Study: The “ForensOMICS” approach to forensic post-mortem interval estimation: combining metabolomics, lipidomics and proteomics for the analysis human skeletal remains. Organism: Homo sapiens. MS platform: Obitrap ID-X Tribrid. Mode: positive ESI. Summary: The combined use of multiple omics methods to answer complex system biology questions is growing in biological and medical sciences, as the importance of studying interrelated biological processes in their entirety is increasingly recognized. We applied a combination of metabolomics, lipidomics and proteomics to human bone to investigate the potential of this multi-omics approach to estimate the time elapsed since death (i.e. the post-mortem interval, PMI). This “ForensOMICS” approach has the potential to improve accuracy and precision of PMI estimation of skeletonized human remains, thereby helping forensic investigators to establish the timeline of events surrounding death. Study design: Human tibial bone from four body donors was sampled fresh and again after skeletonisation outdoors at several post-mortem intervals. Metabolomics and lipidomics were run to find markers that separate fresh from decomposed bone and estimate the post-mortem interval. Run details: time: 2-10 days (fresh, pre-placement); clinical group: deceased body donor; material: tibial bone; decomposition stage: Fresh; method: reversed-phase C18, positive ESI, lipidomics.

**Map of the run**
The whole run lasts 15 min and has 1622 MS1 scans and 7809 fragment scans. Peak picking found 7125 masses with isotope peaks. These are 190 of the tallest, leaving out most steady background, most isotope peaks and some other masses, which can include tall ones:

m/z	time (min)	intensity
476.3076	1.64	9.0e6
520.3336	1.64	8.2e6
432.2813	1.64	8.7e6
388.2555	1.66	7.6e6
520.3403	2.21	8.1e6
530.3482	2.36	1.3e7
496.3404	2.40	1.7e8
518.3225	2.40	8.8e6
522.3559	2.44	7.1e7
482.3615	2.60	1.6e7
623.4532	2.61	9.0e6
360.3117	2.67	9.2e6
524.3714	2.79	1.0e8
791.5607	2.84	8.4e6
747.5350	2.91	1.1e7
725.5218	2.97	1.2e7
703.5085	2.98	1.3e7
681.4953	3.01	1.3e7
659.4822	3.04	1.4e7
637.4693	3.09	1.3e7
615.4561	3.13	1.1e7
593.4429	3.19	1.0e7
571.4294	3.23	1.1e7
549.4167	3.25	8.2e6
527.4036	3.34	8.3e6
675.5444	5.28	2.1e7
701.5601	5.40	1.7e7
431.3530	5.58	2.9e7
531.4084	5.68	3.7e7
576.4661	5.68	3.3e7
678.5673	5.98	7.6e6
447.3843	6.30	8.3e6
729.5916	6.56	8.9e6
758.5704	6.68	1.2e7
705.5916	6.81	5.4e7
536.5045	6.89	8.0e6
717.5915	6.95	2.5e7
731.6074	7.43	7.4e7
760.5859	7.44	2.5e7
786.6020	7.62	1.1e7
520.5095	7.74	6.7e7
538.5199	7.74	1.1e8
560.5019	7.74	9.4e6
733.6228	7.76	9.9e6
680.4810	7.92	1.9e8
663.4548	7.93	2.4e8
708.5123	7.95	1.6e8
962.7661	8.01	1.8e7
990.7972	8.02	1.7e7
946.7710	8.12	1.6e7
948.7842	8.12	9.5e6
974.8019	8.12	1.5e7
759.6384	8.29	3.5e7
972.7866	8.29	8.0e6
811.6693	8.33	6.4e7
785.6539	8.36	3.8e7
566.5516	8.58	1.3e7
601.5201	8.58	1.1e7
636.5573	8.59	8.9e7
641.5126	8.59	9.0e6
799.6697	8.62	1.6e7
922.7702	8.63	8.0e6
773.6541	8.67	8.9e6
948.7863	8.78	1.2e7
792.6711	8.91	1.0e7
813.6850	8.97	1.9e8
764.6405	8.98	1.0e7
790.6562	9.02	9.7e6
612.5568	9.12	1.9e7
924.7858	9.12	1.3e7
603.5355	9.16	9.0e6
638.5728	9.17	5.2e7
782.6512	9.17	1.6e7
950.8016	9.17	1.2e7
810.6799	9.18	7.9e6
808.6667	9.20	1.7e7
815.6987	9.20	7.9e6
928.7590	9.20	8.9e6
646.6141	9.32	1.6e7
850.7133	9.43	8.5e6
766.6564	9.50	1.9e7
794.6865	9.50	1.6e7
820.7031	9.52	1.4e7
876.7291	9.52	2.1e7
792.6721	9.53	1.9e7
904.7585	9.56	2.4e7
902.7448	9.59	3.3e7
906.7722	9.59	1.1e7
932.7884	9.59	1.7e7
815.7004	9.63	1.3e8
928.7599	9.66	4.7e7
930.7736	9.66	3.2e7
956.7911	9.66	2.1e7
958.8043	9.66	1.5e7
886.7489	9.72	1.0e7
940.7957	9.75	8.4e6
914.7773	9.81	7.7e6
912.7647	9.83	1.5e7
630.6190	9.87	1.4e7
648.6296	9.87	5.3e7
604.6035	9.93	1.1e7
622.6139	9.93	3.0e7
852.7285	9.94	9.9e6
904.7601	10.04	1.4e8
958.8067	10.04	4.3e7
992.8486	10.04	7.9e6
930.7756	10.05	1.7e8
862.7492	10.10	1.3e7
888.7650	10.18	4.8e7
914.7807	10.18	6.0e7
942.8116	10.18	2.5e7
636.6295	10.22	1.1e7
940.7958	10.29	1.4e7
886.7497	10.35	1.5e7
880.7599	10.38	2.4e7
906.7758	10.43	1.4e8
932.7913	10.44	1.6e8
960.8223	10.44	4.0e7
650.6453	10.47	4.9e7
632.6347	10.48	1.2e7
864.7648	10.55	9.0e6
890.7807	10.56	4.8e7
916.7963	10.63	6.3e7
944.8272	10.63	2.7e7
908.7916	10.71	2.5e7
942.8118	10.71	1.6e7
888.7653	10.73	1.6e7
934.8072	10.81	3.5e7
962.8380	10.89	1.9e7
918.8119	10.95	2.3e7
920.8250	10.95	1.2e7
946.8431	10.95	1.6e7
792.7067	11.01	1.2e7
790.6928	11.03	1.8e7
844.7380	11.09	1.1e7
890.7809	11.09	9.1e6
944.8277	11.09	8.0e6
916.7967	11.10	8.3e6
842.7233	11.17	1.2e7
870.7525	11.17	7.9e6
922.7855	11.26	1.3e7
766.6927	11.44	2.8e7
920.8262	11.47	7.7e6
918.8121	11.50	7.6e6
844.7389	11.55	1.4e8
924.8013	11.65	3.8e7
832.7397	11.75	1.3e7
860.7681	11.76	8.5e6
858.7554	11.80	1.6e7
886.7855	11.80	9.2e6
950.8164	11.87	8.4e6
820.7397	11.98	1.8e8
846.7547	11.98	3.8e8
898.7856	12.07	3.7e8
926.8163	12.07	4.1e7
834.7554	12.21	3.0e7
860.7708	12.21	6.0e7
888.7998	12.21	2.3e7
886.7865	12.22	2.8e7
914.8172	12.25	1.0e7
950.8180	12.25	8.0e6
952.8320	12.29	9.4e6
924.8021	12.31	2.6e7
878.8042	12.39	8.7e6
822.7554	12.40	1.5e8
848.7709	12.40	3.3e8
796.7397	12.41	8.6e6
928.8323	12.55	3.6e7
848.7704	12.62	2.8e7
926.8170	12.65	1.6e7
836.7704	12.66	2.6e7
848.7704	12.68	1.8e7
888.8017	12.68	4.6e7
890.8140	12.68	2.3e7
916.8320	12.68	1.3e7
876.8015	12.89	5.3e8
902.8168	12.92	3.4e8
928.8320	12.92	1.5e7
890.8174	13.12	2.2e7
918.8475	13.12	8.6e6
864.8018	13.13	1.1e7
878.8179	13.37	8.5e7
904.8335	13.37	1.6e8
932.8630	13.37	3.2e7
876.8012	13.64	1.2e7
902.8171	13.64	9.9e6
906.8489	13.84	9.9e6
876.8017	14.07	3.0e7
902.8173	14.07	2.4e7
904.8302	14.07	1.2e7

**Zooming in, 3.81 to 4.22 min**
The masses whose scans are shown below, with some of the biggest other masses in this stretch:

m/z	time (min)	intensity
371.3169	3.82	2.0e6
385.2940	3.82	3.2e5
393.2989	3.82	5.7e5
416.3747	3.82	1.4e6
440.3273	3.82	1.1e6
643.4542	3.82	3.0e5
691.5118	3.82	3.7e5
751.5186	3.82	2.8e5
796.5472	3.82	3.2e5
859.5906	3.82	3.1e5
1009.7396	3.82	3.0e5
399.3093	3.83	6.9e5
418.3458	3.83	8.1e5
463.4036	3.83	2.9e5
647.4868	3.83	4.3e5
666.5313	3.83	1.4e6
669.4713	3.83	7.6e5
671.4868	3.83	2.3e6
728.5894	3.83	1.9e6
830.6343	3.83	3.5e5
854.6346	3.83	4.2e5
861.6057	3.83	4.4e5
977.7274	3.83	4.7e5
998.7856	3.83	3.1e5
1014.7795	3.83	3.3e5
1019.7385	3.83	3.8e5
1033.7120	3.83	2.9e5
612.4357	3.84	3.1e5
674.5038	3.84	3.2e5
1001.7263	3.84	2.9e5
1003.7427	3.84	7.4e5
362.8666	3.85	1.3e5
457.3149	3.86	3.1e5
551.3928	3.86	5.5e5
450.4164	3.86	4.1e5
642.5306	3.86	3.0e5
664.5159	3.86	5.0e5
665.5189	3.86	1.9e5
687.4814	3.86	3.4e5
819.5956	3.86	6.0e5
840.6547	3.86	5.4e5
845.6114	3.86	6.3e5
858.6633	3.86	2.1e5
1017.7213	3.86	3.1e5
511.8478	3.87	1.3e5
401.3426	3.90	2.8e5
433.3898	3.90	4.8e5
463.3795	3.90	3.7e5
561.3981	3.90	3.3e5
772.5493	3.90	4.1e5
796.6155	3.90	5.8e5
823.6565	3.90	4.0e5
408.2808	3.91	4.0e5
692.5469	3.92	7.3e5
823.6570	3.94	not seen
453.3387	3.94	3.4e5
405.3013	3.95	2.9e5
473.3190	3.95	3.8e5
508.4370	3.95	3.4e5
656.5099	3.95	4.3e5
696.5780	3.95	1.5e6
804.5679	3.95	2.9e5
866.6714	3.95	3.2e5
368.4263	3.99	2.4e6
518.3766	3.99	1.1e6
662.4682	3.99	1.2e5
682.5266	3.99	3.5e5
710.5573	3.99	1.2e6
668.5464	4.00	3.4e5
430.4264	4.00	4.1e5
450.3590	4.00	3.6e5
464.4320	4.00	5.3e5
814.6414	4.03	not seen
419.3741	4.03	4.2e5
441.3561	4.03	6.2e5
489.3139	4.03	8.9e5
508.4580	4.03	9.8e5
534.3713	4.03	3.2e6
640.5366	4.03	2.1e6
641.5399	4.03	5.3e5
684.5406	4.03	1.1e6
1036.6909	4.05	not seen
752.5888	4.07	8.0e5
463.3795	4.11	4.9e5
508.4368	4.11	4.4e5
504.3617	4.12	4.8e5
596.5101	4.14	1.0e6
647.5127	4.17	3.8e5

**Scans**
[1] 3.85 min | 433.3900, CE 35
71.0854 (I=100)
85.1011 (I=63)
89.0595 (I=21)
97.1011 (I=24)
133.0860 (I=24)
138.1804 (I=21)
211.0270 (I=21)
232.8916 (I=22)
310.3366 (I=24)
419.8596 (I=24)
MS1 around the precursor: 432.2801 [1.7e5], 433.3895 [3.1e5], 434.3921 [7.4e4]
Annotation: Ion formula probably C25H53O5+. A better scan would help confirm this.
Annotated peaks:
- 71.0854: C5H11+
- 85.1011: C6H13+
- 97.1011: C7H13+
Candidates for C25H52O5 [M+H]+, with the chance of each:
- 11% 2-[2-[2-(2-heptadecoxyethoxy)ethoxy]ethoxy]ethanol, CCCCCCCCCCCCCCCCCOCCOCCOCCOCCO
- 4% 1-[2-[2-[2-(2-pentoxyethoxy)ethoxy]ethoxy]ethoxy]dodecane, CCCCCCCCCCCCOCCOCCOCCOCCOCCCCC
- 85% not listed

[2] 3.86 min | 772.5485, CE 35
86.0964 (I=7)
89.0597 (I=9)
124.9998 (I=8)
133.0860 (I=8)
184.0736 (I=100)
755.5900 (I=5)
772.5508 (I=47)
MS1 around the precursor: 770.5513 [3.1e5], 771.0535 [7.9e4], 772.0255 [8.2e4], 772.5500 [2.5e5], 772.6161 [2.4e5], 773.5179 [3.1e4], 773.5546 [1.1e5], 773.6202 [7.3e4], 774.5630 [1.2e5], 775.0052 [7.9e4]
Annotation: Probably PC 34:3;O, C42H78NO9P, as [M+H]+. The spectrum may be mixed.
Annotated peaks:
- 86.0964: C5H12N+
- 124.9998: C2H6O4P+
- 184.0736: C5H15NO4P+
- 772.5508: C42H79NO9P+ precursor

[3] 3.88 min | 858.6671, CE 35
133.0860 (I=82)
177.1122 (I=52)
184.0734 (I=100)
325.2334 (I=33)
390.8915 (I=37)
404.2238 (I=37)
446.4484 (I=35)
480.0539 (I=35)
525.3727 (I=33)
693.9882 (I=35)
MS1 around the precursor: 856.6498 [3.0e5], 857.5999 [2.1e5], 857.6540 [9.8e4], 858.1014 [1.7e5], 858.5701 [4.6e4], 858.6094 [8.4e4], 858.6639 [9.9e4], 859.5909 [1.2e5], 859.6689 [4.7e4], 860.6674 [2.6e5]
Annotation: Low-mass fragments fit 133.0860 C6H13O3+. Often a marker: 133.0860 (polyethylene glycol unit); isomers are possible. The spectrum may be mixed.

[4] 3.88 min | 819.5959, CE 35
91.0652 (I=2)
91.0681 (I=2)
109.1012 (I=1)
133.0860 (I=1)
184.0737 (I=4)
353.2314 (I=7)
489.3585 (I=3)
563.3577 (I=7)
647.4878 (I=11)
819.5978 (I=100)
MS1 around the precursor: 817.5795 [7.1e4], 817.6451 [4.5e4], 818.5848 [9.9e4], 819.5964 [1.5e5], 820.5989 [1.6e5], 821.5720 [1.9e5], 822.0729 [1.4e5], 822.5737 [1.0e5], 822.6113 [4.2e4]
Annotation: Low-mass fragments fit 133.0860 C6H13O3+, 109.1012 C8H13+.

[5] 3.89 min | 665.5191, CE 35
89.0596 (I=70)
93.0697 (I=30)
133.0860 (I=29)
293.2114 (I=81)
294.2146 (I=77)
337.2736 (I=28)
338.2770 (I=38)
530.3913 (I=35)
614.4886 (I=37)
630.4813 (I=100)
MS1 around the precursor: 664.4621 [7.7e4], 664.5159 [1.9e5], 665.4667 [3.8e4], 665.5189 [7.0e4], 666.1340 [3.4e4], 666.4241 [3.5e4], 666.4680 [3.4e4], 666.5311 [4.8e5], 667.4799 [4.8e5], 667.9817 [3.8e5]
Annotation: Ion formula probably C37H69N4O6+. A better scan would help confirm this. The spectrum may be mixed.
Annotated peaks:
- 93.0697: C7H9+
- 293.2114: C18H29O3+
- 337.2736: C21H37O3+
- 630.4813: C37H64N3O5+ (H2O + NH3 lost)

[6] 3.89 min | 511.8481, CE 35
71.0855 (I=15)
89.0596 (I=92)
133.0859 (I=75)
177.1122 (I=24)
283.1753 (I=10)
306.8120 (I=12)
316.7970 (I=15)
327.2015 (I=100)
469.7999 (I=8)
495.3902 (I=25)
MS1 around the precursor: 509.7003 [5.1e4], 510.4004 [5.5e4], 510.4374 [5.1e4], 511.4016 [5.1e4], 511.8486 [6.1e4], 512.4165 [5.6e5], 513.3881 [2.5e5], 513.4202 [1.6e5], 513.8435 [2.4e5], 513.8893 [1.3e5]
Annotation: Low-mass fragments fit 133.0859 C6H13O3+, 89.0596 C4H9O2+, 71.0855 C5H11+. Often a marker: 133.0859 (polyethylene glycol unit), 89.0596 (polyethylene glycol unit); isomers are possible. The spectrum may be mixed.

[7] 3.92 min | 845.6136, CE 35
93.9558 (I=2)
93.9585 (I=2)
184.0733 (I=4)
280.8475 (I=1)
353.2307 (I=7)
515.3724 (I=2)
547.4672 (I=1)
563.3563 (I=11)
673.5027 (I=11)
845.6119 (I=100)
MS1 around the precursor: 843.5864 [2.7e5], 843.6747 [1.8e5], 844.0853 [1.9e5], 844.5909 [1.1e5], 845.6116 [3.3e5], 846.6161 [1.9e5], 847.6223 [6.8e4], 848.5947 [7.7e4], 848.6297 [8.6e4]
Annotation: No annotation.

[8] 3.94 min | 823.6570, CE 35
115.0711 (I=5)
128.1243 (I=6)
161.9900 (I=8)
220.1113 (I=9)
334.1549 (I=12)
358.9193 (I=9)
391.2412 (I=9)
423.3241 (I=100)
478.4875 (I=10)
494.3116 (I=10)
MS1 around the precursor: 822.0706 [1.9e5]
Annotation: Ion formula probably C54H88NaO4+. A better scan would help confirm this.
Annotated peaks:
- 391.2412: C30H31+

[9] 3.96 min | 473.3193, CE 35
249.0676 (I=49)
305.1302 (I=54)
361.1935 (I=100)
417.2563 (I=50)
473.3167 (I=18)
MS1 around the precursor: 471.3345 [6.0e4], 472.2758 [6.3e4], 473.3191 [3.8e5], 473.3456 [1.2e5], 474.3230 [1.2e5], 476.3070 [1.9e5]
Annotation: Likely formula C29H45O3P ([M+H]+, ion C29H46O3P+). Likely class: Benzene and substituted derivatives.
Annotated peaks:
- 249.0676: C13H14O3P+
- 305.1302: C17H22O3P+
- 361.1935: C21H30O3P+
- 417.2563: C25H38O3P+ (C4H8 lost)
- 473.3167: C29H46O3P+ precursor
Candidates for C29H45O3P [M+H]+, with the chance of each:
- 25% CC(C)(C)c1ccc(OP(C)(=O)Oc2ccc(C(C)(C)C)cc2C(C)(C)C)c(C(C)(C)C)c1
- 14% bis(2,4-ditert-butylphenyl) methyl phosphite, COP(Oc1ccc(C(C)(C)C)cc1C(C)(C)C)Oc1ccc(C(C)(C)C)cc1C(C)(C)C
- 11% Cc1cc(C(C)(C)C)c(OP(O)Oc2ccc(C(C)(C)C)cc2C(C)(C)C)c(C(C)(C)C)c1
- 50% not listed

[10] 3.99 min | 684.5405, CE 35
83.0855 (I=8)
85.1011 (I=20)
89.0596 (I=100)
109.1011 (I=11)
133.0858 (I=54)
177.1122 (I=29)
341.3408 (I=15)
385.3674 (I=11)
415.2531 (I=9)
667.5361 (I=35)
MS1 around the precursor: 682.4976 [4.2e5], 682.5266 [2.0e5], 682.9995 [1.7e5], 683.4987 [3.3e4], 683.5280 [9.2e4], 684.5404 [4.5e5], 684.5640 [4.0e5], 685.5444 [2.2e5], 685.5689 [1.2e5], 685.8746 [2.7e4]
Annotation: Ion formula probably C39H74NO8+. A better scan would help confirm this.
Annotated peaks:
- 83.0855: C6H11+
- 85.1011: C6H13+
- 109.1011: C8H13+
- 341.3408: C22H45O2+
- 385.3674: C24H49O3+
- 667.5361: C39H73NO7+•

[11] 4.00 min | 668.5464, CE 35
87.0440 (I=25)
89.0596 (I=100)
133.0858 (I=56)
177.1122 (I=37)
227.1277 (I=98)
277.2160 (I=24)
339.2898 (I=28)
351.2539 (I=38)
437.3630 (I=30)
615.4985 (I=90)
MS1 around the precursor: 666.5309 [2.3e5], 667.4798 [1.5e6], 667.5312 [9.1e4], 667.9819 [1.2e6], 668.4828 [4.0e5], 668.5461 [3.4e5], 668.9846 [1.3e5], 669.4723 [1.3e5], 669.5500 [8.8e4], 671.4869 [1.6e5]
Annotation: Ion formula probably C39H74NO7+. The spectrum may be mixed.
Annotated peaks:
- 87.0440: C4H7O2+
- 227.1277: C12H19O4+
- 277.2160: C18H29O2+
- 339.2898: C21H39O3+
- 351.2539: C21H35O4+
- 437.3630: C27H49O4+
- 615.4985: C39H67O5+ (2 H2O + NH3 lost)

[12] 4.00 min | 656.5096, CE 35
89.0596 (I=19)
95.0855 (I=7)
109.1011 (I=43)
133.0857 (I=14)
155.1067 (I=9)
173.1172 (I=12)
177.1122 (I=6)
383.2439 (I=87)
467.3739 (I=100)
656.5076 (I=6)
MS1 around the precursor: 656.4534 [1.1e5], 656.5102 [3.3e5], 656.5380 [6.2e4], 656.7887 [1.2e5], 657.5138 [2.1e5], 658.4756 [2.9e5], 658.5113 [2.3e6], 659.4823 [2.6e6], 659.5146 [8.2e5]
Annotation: Ion formula probably C37H70NO8+.
Annotated peaks:
- 95.0855: C7H11+
- 109.1011: C8H13+
- 155.1067: C9H15O2+
- 173.1172: C9H17O3+
- 383.2439: C21H35O6+
- 467.3739: C28H51O5+
- 656.5076: C37H70NO8+ precursor

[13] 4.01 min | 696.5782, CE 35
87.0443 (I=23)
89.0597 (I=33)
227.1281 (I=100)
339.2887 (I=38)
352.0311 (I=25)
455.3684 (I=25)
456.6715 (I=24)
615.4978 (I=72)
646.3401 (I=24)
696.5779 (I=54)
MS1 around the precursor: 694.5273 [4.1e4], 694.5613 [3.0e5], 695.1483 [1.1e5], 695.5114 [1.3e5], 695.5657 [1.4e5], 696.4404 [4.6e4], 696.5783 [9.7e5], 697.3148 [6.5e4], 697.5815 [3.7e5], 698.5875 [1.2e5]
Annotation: Likely formula C41H74O7 ([M+NH4]+, ion C41H78NO7+). A better scan would help confirm this.
Annotated peaks:
- 87.0443: C4H7O2+
- 227.1281: C12H19O4+
- 339.2887: C21H39O3+
- 615.4978: C39H67O5+
- 696.5779: C41H78NO7+ precursor

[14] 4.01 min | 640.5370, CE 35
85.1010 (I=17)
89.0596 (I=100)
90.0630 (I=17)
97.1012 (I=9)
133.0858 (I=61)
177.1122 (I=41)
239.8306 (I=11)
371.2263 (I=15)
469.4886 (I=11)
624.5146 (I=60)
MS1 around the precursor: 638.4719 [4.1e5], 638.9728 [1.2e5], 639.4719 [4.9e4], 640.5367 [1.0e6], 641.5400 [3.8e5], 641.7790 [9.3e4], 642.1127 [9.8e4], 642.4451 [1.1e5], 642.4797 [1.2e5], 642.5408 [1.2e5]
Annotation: [M+NH4]+ of C34H70O9; a weak lead is CCCCCCCCCCCCCCCCCCOCCOCCOCCOCCOCCOCCOCCOCCO or something close to it. Likely class: Organooxygen compounds.
Annotated peaks:
- 85.1010: C6H13+
- 97.1012: C7H13+
- 371.2263: C16H35O9+

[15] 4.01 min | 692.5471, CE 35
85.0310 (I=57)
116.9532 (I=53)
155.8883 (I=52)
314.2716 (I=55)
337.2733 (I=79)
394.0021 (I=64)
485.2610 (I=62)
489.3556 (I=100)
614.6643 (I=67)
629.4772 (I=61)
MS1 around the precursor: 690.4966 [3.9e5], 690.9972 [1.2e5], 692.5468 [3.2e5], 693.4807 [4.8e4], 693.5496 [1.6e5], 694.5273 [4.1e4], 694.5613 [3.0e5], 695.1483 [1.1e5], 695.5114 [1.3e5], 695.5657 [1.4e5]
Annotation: Ion formula probably C39H75NNaO7+. Another ion of the same compound would help confirm this.

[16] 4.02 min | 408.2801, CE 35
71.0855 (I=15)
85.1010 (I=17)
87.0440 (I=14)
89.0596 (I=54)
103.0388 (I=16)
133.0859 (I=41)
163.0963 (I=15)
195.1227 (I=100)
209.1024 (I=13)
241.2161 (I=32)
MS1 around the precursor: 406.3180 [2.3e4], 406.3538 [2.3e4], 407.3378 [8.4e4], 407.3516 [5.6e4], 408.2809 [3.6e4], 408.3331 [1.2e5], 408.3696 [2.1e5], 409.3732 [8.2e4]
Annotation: Low-mass fragments fit 163.0963 C7H15O4+, 133.0859 C6H13O3+, 103.0388 C4H7O3+, 89.0596 C4H9O2+, 87.0440 C4H7O2+, 85.1010 C6H13+, 71.0855 C5H11+. Often a marker: 133.0859 (polyethylene glycol unit), 89.0596 (polyethylene glycol unit); isomers are possible. The spectrum may be mixed.

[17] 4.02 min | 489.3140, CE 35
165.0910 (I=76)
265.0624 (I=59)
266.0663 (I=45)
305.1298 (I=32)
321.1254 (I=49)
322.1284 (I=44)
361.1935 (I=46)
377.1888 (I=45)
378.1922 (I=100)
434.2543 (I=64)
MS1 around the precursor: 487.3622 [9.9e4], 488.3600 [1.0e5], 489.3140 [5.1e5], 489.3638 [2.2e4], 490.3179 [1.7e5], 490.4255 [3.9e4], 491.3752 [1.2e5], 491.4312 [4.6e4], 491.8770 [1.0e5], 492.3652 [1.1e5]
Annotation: Ion formula C29H46O4P+; adduct and structure open. A better scan would help confirm this.

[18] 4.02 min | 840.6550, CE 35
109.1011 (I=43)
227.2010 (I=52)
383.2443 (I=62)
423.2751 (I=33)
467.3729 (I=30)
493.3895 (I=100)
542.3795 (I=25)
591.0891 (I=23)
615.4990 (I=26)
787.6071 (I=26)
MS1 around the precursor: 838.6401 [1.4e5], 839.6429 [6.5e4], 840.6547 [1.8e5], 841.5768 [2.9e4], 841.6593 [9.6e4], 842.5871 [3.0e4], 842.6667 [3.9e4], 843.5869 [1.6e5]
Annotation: Low-mass fragments fit 109.1011 C8H13+.

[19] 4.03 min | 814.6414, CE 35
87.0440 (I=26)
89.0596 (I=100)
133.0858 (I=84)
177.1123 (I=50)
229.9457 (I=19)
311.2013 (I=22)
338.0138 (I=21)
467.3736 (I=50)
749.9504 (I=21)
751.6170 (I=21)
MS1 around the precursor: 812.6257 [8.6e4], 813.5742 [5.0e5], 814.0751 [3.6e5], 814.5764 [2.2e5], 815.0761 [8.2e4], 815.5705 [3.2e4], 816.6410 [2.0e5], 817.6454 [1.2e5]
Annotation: Low-mass fragments fit 133.0858 C6H13O3+, 89.0596 C4H9O2+, 87.0440 C4H7O2+. Often a marker: 133.0858 (polyethylene glycol unit), 89.0596 (polyethylene glycol unit); isomers are possible.

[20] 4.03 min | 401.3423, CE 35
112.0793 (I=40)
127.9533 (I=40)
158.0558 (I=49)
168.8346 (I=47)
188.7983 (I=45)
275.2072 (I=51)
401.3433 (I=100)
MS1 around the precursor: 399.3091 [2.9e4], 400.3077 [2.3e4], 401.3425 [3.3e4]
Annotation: Ion formula probably C27H45O2+. A better scan would help confirm this. Much of the strong signal is not assigned to this ion.

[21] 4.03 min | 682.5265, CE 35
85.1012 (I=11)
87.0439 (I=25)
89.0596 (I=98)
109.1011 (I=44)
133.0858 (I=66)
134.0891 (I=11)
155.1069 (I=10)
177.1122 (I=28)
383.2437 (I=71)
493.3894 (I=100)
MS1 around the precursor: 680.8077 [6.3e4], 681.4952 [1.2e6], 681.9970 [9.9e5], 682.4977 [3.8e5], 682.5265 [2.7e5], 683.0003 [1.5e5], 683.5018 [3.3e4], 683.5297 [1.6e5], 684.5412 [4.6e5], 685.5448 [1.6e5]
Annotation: Ion formula probably C39H72NO8+. The spectrum may be mixed.
Annotated peaks:
- 85.1012: C6H13+
- 87.0439: C4H7O2+
- 109.1011: C8H13+
- 155.1069: C9H15O2+
- 383.2437: C21H35O6+
- 493.3894: C30H53O5+

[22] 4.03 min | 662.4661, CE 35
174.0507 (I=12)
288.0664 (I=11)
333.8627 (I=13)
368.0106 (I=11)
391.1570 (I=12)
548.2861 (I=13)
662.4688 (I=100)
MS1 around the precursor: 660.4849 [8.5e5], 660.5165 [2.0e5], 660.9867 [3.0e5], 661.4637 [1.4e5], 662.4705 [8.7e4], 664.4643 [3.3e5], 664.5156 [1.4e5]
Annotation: Ion formula probably C31H68NO13+. A better scan would help confirm this.

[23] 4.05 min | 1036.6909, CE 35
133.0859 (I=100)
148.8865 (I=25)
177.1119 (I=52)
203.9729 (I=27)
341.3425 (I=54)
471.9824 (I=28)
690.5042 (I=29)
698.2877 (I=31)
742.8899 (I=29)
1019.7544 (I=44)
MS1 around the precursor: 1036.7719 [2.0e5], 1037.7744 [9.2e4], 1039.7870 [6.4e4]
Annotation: [M+H]+ of C53H93N7O13; a weak lead is Surfactin C, CC(C)CCCCCCCCCC1CC(O)=NC(CCC(=O)O)C(O)=NC(CC(C)C)C(O)=NC(CC(C)C)C(O)=NC(C(C)C)C(O)=NC(CC(=O)O)C(O)=NC(CC(C)C)C(O)=NC(CC(C)C)C(=O)O1 or something close to it. Likely class: Peptidomimetics.
Annotated peaks:
- 341.3425: C22H45O2+
- 690.5042: C39H68N3O7+
Candidates for C53H93N7O13 [M+H]+, with the chance of each:
- 34% Surfactin C, CC(C)CCCCCCCCCC1CC(O)=NC(CCC(=O)O)C(O)=NC(CC(C)C)C(O)=NC(CC(C)C)C(O)=NC(C(C)C)C(O)=NC(CC(=O)O)C(O)=NC(CC(C)C)C(O)=NC(CC(C)C)C(=O)O1
- 66% not listed

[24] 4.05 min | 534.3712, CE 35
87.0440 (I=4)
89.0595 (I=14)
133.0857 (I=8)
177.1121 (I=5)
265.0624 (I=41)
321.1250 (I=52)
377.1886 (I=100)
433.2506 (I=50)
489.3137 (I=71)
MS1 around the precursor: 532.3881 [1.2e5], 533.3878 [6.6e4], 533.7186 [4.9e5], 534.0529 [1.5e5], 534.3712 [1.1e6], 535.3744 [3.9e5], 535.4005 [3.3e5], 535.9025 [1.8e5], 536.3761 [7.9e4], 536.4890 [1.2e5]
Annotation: Ranked ion formulas (unconfirmed): C31H53NO4P+, score 0.56. The first would be C31H52NO4P as [M+H]+. Assuming C31H53NO4P+: fragment formulas: 489.3137 C29H46O4P+, 433.2506 C25H38O4P+, 377.1886 C21H30O4P+, 321.1250 C17H22O4P+, 265.0624 C13H14O4P+. Precursor loses C2H7N to 489.3137.

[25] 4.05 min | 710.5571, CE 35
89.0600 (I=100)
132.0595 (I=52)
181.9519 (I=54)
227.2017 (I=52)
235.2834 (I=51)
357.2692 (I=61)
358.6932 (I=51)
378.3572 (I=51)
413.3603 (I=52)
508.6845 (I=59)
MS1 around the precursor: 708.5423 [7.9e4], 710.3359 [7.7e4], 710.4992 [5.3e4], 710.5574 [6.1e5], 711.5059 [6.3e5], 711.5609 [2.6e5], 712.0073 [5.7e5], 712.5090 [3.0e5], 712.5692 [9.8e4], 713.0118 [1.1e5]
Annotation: Ion formula probably C41H76NO8+. Much of the strong signal is not assigned to this ion.

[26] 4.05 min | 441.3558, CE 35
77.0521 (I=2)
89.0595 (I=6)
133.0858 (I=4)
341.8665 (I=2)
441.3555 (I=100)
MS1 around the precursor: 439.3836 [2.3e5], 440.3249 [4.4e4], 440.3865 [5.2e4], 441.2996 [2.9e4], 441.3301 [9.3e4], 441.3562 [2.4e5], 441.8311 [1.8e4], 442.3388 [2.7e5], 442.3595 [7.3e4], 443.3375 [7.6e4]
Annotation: [M+Na]+ of C24H50O5; a weak lead is 2-[2-[2-(2-hexadecoxyethoxy)ethoxy]ethoxy]ethanol, CCCCCCCCCCCCCCCCOCCOCCOCCOCCO or something close to it.

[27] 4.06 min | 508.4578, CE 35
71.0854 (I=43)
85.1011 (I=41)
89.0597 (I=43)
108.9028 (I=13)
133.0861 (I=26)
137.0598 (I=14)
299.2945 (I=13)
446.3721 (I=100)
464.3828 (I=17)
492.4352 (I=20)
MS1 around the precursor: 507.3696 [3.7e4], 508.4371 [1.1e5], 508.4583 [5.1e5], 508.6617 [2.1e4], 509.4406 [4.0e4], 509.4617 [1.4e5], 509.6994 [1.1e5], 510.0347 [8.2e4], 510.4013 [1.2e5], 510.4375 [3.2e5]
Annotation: Ion formula probably C28H62NO6+. Another ion of the same compound would help confirm this.

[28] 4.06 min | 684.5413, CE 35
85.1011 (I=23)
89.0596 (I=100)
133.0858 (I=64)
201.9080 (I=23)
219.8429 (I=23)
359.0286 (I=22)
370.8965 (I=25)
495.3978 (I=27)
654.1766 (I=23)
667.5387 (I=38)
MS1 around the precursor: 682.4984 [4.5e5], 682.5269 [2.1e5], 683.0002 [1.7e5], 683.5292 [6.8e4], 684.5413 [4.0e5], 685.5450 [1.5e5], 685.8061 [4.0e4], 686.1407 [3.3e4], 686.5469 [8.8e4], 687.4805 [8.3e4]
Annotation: Ion formula probably C39H74NO8+. Much of the strong signal is not assigned to this ion.

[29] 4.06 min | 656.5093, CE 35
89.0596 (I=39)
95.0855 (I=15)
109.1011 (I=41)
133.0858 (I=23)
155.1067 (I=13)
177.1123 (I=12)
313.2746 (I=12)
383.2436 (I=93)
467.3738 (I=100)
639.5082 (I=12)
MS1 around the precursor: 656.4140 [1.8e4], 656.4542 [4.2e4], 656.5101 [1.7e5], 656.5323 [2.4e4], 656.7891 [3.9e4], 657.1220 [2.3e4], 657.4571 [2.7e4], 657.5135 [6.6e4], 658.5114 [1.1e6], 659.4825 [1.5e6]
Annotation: Ion formula probably C37H70NO8+.
Annotated peaks:
- 95.0855: C7H11+
- 109.1011: C8H13+
- 155.1067: C9H15O2+
- 313.2746: C19H37O3+
- 383.2436: C21H35O6+
- 467.3738: C28H51O5+
- 639.5082: C37H69NO7+•

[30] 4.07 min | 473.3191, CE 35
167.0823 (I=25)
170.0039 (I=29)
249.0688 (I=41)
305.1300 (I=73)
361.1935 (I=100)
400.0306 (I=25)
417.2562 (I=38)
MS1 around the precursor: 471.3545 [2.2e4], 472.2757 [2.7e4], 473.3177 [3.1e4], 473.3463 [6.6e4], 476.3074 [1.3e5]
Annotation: Likely formula C29H45O3P ([M+H]+, ion C29H46O3P+). Likely class: Benzene and substituted derivatives. The spectrum may be mixed.
Annotated peaks:
- 167.0823: C6H16O3P+
- 305.1300: C17H22O3P+
- 361.1935: C21H30O3P+
- 417.2562: C25H38O3P+ (C4H8 lost)
Candidates for C29H45O3P [M+H]+, with the chance of each:
- 25% CC(C)(C)c1ccc(OP(C)(=O)Oc2ccc(C(C)(C)C)cc2C(C)(C)C)c(C(C)(C)C)c1
- 14% bis(2,4-ditert-butylphenyl) methyl phosphite, COP(Oc1ccc(C(C)(C)C)cc1C(C)(C)C)Oc1ccc(C(C)(C)C)cc1C(C)(C)C
- 11% Cc1cc(C(C)(C)C)c(OP(O)Oc2ccc(C(C)(C)C)cc2C(C)(C)C)c(C(C)(C)C)c1
- 50% not listed

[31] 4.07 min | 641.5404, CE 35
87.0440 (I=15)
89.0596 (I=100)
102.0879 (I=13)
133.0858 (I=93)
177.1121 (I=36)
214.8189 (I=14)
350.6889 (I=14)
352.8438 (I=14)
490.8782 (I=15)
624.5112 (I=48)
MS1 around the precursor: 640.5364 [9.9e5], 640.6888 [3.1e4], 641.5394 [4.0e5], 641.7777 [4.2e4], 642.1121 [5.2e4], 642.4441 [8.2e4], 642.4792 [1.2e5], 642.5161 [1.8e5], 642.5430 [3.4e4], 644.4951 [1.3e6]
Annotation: Ion formula probably C34H74NO9+. The selected precursor is its M+1 isotope peak.

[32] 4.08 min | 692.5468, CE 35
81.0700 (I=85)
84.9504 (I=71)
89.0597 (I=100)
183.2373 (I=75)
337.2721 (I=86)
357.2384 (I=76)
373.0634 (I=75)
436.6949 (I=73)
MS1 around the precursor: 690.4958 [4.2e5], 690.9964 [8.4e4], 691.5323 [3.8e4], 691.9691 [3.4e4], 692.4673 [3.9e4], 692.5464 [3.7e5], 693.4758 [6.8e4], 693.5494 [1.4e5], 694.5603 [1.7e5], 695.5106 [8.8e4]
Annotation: Ion formula probably C41H74NO7+. Another ion of the same compound would help confirm this.

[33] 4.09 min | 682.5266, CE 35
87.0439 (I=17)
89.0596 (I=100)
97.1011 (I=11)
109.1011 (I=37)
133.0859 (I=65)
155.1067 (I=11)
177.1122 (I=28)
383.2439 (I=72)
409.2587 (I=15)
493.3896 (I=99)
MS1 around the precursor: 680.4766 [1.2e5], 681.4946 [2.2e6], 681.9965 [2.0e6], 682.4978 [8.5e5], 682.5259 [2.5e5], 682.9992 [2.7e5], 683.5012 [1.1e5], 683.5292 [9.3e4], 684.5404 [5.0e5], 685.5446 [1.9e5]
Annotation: Ion formula probably C39H72NO8+. A better scan would help confirm this. The spectrum may be mixed.
Annotated peaks:
- 87.0439: C4H7O2+
- 97.1011: C7H13+
- 109.1011: C8H13+
- 155.1067: C9H15O2+
- 383.2439: C21H35O6+
- 409.2587: C23H37O6+
- 493.3896: C30H53O5+

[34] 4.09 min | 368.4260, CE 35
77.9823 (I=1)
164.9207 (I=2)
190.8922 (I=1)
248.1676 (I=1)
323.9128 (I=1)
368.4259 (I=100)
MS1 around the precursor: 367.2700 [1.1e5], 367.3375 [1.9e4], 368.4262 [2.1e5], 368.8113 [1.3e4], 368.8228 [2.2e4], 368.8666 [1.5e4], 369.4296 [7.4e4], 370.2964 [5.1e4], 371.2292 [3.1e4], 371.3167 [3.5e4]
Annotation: Ion formula probably C25H54N+.

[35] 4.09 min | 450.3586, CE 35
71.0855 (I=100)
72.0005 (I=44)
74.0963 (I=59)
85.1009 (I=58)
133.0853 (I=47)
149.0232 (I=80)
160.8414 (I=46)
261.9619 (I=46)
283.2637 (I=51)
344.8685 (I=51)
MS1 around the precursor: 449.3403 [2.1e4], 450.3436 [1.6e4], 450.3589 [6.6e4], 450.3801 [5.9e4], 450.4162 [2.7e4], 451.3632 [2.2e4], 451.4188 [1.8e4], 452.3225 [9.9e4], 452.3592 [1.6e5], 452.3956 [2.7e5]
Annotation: Ion formula probably C27H48NO4+. The spectrum may be mixed.
Annotated peaks:
- 71.0855: C5H11+
- 85.1009: C6H13+
- 149.0232: C8H5O3+
- 283.2637: C18H35O2+

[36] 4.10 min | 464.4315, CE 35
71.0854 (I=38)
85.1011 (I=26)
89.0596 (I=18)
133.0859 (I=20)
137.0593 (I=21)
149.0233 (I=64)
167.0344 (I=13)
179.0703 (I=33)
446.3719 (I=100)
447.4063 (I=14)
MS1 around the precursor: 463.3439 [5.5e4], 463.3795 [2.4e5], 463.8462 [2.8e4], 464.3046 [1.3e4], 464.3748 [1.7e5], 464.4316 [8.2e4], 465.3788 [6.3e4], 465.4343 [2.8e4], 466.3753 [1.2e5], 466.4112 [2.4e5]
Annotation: Low-mass fragments fit 133.0859 C6H13O3+, 89.0596 C4H9O2+, 85.1011 C6H13+, 71.0854 C5H11+. Often a marker: 133.0859 (polyethylene glycol unit), 89.0596 (polyethylene glycol unit); isomers are possible. The spectrum may be mixed.

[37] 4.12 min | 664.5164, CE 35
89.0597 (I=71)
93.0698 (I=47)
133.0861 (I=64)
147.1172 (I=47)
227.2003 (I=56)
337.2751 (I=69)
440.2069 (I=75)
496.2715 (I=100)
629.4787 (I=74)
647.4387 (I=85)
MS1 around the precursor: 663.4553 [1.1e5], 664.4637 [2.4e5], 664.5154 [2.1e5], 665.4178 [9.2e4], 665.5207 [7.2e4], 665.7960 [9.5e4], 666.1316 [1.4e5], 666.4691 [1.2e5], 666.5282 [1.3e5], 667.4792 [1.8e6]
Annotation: Ion formula probably C39H70NO7+. Another ion of the same compound would help confirm this. The spectrum may be mixed.
Annotated peaks:
- 93.0698: C7H9+
- 147.1172: C11H15+
- 227.2003: C14H27O2+
- 337.2751: C24H35N+•
- 629.4787: C39H65O6+ (H2O + NH3 lost)

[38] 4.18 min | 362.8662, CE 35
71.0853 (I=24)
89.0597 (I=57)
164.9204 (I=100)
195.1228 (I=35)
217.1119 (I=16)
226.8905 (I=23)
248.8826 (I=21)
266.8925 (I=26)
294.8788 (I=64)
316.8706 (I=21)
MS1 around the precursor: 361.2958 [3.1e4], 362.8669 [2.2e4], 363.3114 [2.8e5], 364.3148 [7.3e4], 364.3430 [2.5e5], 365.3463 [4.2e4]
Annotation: Likely inorganic or metal-containing ion. The spectrum may be mixed.

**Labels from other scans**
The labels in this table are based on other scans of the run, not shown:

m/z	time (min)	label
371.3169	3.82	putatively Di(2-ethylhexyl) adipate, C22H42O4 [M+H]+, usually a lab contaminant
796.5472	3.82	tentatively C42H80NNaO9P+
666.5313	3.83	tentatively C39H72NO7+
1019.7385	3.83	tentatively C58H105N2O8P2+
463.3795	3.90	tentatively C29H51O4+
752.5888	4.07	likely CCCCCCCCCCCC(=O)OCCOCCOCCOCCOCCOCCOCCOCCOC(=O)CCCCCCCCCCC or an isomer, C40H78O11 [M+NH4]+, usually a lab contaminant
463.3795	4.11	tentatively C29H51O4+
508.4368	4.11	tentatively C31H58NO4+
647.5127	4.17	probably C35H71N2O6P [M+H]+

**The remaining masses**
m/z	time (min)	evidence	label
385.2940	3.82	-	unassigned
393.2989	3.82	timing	probably [M+Na]+ of the molecule that gives 371.3169 (putatively Di(2-ethylhexyl) adipate), usually a lab contaminant
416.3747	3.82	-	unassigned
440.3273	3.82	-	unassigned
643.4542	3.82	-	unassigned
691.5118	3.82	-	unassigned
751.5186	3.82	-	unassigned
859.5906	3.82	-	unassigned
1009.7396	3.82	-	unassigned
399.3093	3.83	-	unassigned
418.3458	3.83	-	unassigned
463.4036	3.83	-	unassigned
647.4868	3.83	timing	probably [M+H]+ of the molecule that gives 664.5159 (tentatively C39H66O7)
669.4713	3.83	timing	probably [M+Na]+ of the molecule that gives 664.5159 (tentatively C39H66O7)
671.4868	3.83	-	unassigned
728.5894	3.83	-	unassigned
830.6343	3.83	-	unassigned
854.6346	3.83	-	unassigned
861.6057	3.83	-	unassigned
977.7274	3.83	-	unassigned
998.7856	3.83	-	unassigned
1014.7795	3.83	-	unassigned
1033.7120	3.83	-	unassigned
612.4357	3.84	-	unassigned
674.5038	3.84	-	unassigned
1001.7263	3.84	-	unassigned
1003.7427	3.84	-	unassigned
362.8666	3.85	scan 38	probably an inorganic or metal-containing ion
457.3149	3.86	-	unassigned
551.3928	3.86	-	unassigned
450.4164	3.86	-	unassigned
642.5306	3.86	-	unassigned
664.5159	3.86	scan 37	tentatively C39H70NO7+ (the spectrum may be mixed), which with 647.4868 and 669.4713 fits [M+NH4]+ of C39H66O7
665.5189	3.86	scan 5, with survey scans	probably an isotope peak of 664.5159, and not the ion that its scan alone suggests
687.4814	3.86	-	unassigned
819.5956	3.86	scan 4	unassigned
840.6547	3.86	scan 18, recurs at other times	unassigned (perhaps background, or a peak's tail)
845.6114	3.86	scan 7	unassigned
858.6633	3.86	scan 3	unassigned
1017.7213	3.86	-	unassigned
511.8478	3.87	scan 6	unassigned
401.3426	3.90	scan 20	tentatively C27H45O2+ (the spectrum may be mixed)
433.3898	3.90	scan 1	tentatively C25H53O5+
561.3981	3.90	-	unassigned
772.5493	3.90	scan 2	likely PC 34:3;O, C42H78NO9P [M+H]+ (the spectrum may be mixed)
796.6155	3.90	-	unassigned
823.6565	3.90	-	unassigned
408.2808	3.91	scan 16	unassigned
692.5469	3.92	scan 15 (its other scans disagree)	tentatively C39H75NNaO7+
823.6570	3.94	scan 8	tentatively C54H88NaO4+ (not in the survey scan, so doubtful)
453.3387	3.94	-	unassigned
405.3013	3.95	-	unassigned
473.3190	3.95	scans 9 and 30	probably C29H45O3P [M+H]+
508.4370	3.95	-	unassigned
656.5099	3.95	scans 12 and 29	tentatively C37H70NO8+
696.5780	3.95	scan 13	probably C41H74O7 [M+NH4]+
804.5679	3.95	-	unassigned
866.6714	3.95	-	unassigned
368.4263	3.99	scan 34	tentatively C25H54N+
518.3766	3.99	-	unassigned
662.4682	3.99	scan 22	tentatively C31H68NO13+
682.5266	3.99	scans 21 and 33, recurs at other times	tentatively C39H72NO8+ (the spectrum may be mixed) (perhaps background, or a peak's tail)
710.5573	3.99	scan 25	tentatively C41H76NO8+ (the spectrum may be mixed)
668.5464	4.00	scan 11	tentatively C39H74NO7+ (the spectrum may be mixed)
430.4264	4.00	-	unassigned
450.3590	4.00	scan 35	tentatively C27H48NO4+ (the spectrum may be mixed)
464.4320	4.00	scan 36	unassigned
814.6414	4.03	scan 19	unassigned
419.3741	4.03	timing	probably [M+H]+ of the molecule that gives 441.3561 (C24H50O5), usually a lab contaminant
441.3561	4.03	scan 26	tentatively 2-[2-[2-(2-hexadecoxyethoxy)ethoxy]ethoxy]ethanol or an isomer, C24H50O5 [M+Na]+, usually a lab contaminant
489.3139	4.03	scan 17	probably C29H46O4P+
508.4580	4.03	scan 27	tentatively C28H62NO6+
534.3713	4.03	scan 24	unassigned
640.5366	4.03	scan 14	tentatively CCCCCCCCCCCCCCCCCCOCCOCCOCCOCCOCCOCCOCCOCCO or an isomer, C34H70O9 [M+NH4]+, usually a lab contaminant
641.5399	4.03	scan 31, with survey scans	probably an isotope peak of 640.5366
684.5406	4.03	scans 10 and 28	tentatively C39H74NO8+
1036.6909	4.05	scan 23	tentatively Surfactin C or an isomer, C53H93N7O13 [M+H]+ (not in the survey scan, so doubtful)
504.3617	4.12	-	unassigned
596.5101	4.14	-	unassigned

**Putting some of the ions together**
- At 3.82 min, 2 masses probably come from one molecule, putatively Di(2-ethylhexyl) adipate (C22H42O4), usually a lab contaminant: 371.3169 [M+H]+ and 393.2989 [M+Na]+.
- At 3.86 min, 3 masses probably come from one molecule, C39H66O7: 664.5159 [M+NH4]+, 647.4868 [M+H]+ and 669.4713 [M+Na]+.
- At 4.03 min, 2 masses probably come from one molecule, tentatively 2-[2-[2-(2-hexadecoxyethoxy)ethoxy]ethoxy]ethanol or an isomer (C24H50O5), usually a lab contaminant: 441.3561 [M+Na]+ and 419.3741 [M+H]+.